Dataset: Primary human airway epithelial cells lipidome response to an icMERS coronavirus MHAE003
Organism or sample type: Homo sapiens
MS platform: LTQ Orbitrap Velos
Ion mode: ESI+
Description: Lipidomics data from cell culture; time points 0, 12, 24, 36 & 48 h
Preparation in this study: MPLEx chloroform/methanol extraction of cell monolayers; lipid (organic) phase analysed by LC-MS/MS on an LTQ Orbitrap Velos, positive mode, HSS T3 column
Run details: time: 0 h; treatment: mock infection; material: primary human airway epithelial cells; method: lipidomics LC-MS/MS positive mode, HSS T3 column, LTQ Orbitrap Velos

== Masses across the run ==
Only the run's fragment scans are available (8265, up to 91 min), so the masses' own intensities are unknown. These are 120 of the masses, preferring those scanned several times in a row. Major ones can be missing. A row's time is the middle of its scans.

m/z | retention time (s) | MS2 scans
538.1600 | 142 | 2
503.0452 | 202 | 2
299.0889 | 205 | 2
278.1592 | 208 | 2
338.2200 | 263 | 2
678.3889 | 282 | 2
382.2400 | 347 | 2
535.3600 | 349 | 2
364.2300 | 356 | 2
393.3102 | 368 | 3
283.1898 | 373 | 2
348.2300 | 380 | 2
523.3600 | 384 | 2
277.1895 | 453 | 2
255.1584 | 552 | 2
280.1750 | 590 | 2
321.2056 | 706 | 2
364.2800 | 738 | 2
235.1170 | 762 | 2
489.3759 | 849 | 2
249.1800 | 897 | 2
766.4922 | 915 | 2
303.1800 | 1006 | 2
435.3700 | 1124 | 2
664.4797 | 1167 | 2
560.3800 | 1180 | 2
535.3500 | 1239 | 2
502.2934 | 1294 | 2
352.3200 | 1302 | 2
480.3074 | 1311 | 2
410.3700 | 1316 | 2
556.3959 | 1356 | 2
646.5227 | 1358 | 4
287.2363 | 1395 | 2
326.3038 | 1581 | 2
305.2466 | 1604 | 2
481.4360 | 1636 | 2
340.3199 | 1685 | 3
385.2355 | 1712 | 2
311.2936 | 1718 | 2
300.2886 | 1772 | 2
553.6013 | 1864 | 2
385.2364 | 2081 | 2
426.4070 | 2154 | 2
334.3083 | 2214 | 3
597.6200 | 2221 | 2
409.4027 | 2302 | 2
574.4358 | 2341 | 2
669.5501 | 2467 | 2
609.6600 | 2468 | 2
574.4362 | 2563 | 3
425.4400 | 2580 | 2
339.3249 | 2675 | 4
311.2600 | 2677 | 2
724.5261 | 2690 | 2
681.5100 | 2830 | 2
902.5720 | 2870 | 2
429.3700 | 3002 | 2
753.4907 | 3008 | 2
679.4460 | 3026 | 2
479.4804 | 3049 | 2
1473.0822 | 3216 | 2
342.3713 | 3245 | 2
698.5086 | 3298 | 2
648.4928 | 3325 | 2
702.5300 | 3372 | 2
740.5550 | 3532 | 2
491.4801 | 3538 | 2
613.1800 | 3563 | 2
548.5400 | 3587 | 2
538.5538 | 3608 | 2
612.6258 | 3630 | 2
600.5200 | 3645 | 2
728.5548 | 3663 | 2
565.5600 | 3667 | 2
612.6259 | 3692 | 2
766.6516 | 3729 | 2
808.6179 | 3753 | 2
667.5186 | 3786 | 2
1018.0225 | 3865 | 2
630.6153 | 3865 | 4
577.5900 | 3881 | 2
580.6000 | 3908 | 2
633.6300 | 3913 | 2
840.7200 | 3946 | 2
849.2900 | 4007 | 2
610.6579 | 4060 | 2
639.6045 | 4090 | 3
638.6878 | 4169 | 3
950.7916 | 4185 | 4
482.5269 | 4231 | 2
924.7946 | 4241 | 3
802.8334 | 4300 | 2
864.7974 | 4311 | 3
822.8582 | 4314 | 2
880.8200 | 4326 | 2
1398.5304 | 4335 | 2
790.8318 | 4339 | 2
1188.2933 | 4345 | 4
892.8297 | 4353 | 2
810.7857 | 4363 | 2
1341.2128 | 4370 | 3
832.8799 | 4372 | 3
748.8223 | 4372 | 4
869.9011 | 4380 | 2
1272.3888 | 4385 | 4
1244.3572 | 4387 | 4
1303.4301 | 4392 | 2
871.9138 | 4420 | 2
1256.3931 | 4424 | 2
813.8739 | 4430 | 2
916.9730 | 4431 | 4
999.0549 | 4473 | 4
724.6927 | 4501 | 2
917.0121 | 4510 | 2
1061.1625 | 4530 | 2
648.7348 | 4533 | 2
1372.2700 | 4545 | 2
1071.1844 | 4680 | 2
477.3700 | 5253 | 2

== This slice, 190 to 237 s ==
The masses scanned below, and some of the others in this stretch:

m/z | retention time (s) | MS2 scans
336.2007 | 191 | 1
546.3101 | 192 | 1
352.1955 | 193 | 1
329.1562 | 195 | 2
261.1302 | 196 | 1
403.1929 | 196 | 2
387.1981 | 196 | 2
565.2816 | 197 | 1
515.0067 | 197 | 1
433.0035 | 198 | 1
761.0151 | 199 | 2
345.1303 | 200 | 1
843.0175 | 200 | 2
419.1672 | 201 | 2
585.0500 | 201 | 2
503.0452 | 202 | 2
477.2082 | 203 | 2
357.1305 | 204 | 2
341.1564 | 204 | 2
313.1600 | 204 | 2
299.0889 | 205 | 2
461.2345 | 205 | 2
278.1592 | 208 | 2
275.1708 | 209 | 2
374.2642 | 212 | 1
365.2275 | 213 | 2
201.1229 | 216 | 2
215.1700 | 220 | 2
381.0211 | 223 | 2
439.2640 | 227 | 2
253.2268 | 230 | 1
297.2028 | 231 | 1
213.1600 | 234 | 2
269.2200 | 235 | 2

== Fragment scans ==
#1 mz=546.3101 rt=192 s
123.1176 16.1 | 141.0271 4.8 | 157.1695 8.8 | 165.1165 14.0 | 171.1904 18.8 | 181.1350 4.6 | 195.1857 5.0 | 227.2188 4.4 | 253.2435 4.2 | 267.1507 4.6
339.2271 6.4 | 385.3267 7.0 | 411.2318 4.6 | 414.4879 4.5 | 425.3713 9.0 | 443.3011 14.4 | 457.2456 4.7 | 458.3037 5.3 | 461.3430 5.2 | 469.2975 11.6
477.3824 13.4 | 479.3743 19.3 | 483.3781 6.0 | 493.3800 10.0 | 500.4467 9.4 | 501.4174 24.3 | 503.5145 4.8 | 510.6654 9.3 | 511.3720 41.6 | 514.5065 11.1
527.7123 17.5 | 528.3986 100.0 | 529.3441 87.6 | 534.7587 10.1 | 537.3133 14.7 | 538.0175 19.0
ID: By mass alone: 157.1695 C9H21N2+, 123.1176 C9H15+.

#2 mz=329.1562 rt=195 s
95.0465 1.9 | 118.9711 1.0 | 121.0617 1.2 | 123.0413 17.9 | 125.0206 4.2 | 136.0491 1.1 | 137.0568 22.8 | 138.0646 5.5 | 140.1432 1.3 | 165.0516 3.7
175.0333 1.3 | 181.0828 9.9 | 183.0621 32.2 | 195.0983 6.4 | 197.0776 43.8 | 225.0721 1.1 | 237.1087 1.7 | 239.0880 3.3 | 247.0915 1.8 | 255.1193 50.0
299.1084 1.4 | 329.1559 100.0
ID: Likely formula C14H26O7 ([M+Na]+, ion C14H26NaO7+). A better scan would help confirm this. Estimated probability 0.75.
Annotated peaks: 329.1559 precursor; 255.1193 C11H20NaO5+; 239.0880 C10H16NaO5+; 197.0776 C8H14NaO4+; 195.0983 C9H16NaO3+; 183.0621 C7H12NaO4+; 181.0828 C8H14NaO3+; 165.0516 C7H10NaO3+; 137.0568 C6H10NaO2+; 125.0206 C4H6NaO3+; 123.0413 C5H8NaO2+

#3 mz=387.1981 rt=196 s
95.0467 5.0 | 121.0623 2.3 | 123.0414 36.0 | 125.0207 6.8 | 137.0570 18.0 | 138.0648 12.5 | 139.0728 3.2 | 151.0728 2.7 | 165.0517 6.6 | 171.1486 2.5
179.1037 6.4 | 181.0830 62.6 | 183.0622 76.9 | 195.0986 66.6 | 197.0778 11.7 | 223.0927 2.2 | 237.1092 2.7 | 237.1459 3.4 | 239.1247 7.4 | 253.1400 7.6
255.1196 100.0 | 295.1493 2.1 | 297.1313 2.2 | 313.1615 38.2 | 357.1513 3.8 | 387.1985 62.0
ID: Likely formula C17H32O8 ([M+Na]+, ion C17H32NaO8+). Estimated probability 0.86.
Annotated peaks: 387.1985 precursor; 313.1615 C14H26NaO6+; 255.1196 C11H20NaO5+; 253.1400 C12H22NaO4+; 239.1247 C11H20NaO4+; 197.0778 C8H14NaO4+; 195.0986 C9H16NaO3+; 183.0622 C7H12NaO4+; 181.0830 C8H14NaO3+; 179.1037 C9H16NaO2+; 165.0517 C7H10NaO3+; 137.0570 C6H10NaO2+; 125.0207 C4H6NaO3+; 123.0414 C5H8NaO2+; 95.0467 C4H8NaO+

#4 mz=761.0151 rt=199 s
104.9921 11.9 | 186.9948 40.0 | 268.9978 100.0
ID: Likely salt cluster ion: C18H27O18Na10+. Estimated probability 0.85.

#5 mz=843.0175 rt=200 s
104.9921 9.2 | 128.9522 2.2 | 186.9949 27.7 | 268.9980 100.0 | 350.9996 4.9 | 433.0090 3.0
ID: Likely salt cluster ion: C20H30O20Na11+. Estimated probability 0.66.

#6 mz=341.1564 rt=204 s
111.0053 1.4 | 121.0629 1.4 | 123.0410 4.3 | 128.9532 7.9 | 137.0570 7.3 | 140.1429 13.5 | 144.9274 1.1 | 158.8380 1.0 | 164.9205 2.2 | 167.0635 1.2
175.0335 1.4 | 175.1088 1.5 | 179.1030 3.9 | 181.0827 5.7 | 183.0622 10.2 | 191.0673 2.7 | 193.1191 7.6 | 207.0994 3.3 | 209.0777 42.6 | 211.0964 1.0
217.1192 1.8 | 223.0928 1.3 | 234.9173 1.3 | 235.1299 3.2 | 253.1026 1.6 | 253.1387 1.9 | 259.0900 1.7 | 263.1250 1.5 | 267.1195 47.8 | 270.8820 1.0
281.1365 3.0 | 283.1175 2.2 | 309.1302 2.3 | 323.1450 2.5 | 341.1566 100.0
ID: Tentative composition C15H26NaO7+. This spectrum alone may not be enough to confirm it. Estimated probability 0.51.
Annotated peaks: 341.1566 precursor; 323.1450 C15H24NaO6+; 309.1302 C14H22NaO6+; 281.1365 C13H22NaO5+; 267.1195 C12H20NaO5+; 235.1299 C12H20NaO3+; 209.0777 C9H14NaO4+; 207.0994 C10H16NaO3+; 193.1191 C10H18NaO2+; 191.0673 C9H12NaO3+; 183.0622 C7H12NaO4+; 181.0827 C8H14NaO3+; 179.1030 C9H16NaO2+; 137.0570 C6H10NaO2+; 123.0410 C5H8NaO2+

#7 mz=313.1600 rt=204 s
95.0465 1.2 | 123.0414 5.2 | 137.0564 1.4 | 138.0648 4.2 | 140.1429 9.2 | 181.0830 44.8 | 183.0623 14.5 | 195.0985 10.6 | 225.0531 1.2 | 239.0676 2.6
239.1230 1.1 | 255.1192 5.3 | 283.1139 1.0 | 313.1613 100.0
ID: Likely formula C14H26O6 ([M+Na]+, ion C14H26NaO6+). Estimated probability 0.86.
Annotated peaks: 313.1613 precursor; 255.1192 C11H20NaO5+; 195.0985 C9H16NaO3+; 183.0623 C7H12NaO4+; 181.0830 C8H14NaO3+; 123.0414 C5H8NaO2+

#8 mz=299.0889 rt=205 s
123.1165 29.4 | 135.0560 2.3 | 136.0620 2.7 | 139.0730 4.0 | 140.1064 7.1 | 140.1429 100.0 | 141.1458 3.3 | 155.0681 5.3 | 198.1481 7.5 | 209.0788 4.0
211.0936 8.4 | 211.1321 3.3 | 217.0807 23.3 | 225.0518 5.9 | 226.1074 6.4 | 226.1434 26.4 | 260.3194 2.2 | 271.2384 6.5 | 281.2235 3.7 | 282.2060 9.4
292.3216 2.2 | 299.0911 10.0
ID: No confident match or formula.

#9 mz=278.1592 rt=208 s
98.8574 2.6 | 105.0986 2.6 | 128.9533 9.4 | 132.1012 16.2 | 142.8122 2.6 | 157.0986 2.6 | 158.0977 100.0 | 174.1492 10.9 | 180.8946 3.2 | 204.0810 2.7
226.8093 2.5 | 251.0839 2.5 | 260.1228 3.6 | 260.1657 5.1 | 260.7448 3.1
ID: Tentative composition C12H24NO6+. Another ion of the same compound would help confirm this.

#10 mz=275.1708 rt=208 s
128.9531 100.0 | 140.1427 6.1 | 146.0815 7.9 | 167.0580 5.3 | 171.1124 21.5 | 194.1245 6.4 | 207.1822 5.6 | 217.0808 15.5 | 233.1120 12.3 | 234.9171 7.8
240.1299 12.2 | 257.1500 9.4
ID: By mass alone: 146.0815 C6H12NO3+, 140.1427 C9H18N+.

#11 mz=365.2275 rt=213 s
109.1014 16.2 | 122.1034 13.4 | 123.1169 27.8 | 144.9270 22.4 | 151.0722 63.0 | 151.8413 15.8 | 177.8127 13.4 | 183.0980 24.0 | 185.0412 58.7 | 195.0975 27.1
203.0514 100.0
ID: By mass alone: 123.1169 C9H15+, 109.1014 C8H13+.

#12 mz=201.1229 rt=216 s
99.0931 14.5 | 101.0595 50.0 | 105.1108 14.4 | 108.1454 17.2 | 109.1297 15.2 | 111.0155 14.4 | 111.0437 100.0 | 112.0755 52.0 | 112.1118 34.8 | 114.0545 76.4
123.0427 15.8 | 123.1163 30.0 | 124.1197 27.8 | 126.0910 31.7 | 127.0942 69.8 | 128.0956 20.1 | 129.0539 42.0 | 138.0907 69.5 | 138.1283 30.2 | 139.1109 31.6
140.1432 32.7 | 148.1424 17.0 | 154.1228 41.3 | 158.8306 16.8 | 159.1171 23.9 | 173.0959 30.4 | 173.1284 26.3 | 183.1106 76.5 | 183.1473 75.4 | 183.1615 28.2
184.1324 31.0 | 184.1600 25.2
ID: Losses from the precursor: CO to 173.1284, C2H5NO2 to 126.0910. By mass alone: 154.1228 C9H16NO+, 138.1283 C9H16N+, 123.1163 C9H15+, 114.0545 C5H8NO2+, 112.1118 C7H14N+.

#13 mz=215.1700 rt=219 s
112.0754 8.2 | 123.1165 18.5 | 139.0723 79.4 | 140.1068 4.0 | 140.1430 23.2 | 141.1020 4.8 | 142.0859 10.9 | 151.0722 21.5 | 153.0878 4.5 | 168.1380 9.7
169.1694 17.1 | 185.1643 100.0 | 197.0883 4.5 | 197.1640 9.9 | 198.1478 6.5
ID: By mass alone: 140.1430 C9H18N+.

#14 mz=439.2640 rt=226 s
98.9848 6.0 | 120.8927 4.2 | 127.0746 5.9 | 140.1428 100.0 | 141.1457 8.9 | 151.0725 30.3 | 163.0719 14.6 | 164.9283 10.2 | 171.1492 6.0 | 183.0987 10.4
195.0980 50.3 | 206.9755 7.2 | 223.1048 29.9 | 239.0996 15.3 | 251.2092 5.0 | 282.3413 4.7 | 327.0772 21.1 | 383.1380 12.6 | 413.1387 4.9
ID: By mass alone: 171.1492 C9H19N2O+, 140.1428 C9H18N+.

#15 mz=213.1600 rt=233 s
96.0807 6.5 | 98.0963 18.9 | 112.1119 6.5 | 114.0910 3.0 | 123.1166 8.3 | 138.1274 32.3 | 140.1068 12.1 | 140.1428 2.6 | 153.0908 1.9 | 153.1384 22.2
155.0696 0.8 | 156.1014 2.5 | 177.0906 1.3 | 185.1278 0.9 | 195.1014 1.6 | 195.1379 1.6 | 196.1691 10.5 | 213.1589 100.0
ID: Tentative composition C11H21N2O2+. Estimated probability 0.73.
Annotated peaks: 213.1589 precursor; 156.1014 C8H14NO2+; 153.1384 C9H17N2+; 153.0908 C9H13O2+; 140.1428 C9H18N+; 140.1068 C8H14NO+; 138.1274 C9H16N+; 123.1166 C9H15+; 114.0910 C6H12NO+; 112.1119 C7H14N+; 98.0963 C6H12N+; 96.0807 C6H10N+

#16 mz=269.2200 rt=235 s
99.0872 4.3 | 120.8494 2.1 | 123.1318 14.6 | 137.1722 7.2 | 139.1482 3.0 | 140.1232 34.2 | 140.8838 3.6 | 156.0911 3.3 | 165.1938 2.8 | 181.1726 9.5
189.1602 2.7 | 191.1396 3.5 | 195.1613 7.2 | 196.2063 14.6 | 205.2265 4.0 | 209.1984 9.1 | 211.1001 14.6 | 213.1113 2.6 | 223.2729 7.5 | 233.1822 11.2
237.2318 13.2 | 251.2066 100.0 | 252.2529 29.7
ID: Tentative composition C15H29N2O2+. A better scan would help confirm this.

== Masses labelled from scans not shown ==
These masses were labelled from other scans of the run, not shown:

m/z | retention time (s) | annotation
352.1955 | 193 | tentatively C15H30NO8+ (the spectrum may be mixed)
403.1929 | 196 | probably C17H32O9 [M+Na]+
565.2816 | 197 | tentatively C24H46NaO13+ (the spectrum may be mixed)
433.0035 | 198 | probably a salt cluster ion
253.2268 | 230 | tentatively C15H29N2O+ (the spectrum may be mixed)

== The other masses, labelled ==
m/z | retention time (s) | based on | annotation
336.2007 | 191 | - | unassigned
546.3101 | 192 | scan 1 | unassigned
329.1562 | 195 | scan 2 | probably C14H26O7 [M+Na]+
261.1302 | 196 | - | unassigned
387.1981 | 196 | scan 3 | probably C17H32O8 [M+Na]+
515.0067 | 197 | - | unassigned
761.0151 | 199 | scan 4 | probably a salt cluster ion
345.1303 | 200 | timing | probably [M+K]+ of the molecule that gives 329.1562 (C14H26O7)
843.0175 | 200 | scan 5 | probably a salt cluster ion
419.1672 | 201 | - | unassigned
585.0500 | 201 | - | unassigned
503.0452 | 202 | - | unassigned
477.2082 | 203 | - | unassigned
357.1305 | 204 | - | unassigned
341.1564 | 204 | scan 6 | tentatively C15H26NaO7+
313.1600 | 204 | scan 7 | probably C14H26O6 [M+Na]+
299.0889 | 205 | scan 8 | unassigned
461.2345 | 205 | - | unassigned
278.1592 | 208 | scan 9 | tentatively C12H24NO6+
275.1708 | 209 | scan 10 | unassigned
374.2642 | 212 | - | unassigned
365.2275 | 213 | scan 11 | unassigned
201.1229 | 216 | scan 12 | unassigned
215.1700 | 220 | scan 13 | unassigned
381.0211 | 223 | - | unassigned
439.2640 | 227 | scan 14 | unassigned
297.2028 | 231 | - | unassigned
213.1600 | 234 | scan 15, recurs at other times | tentatively C11H21N2O2+ (perhaps background, or a peak's tail)
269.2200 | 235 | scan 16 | tentatively C15H29N2O2+

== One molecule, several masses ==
- At 195 s, 2 masses probably come from one molecule, C14H26O7: 329.1562 [M+Na]+ and 345.1303 [M+K]+.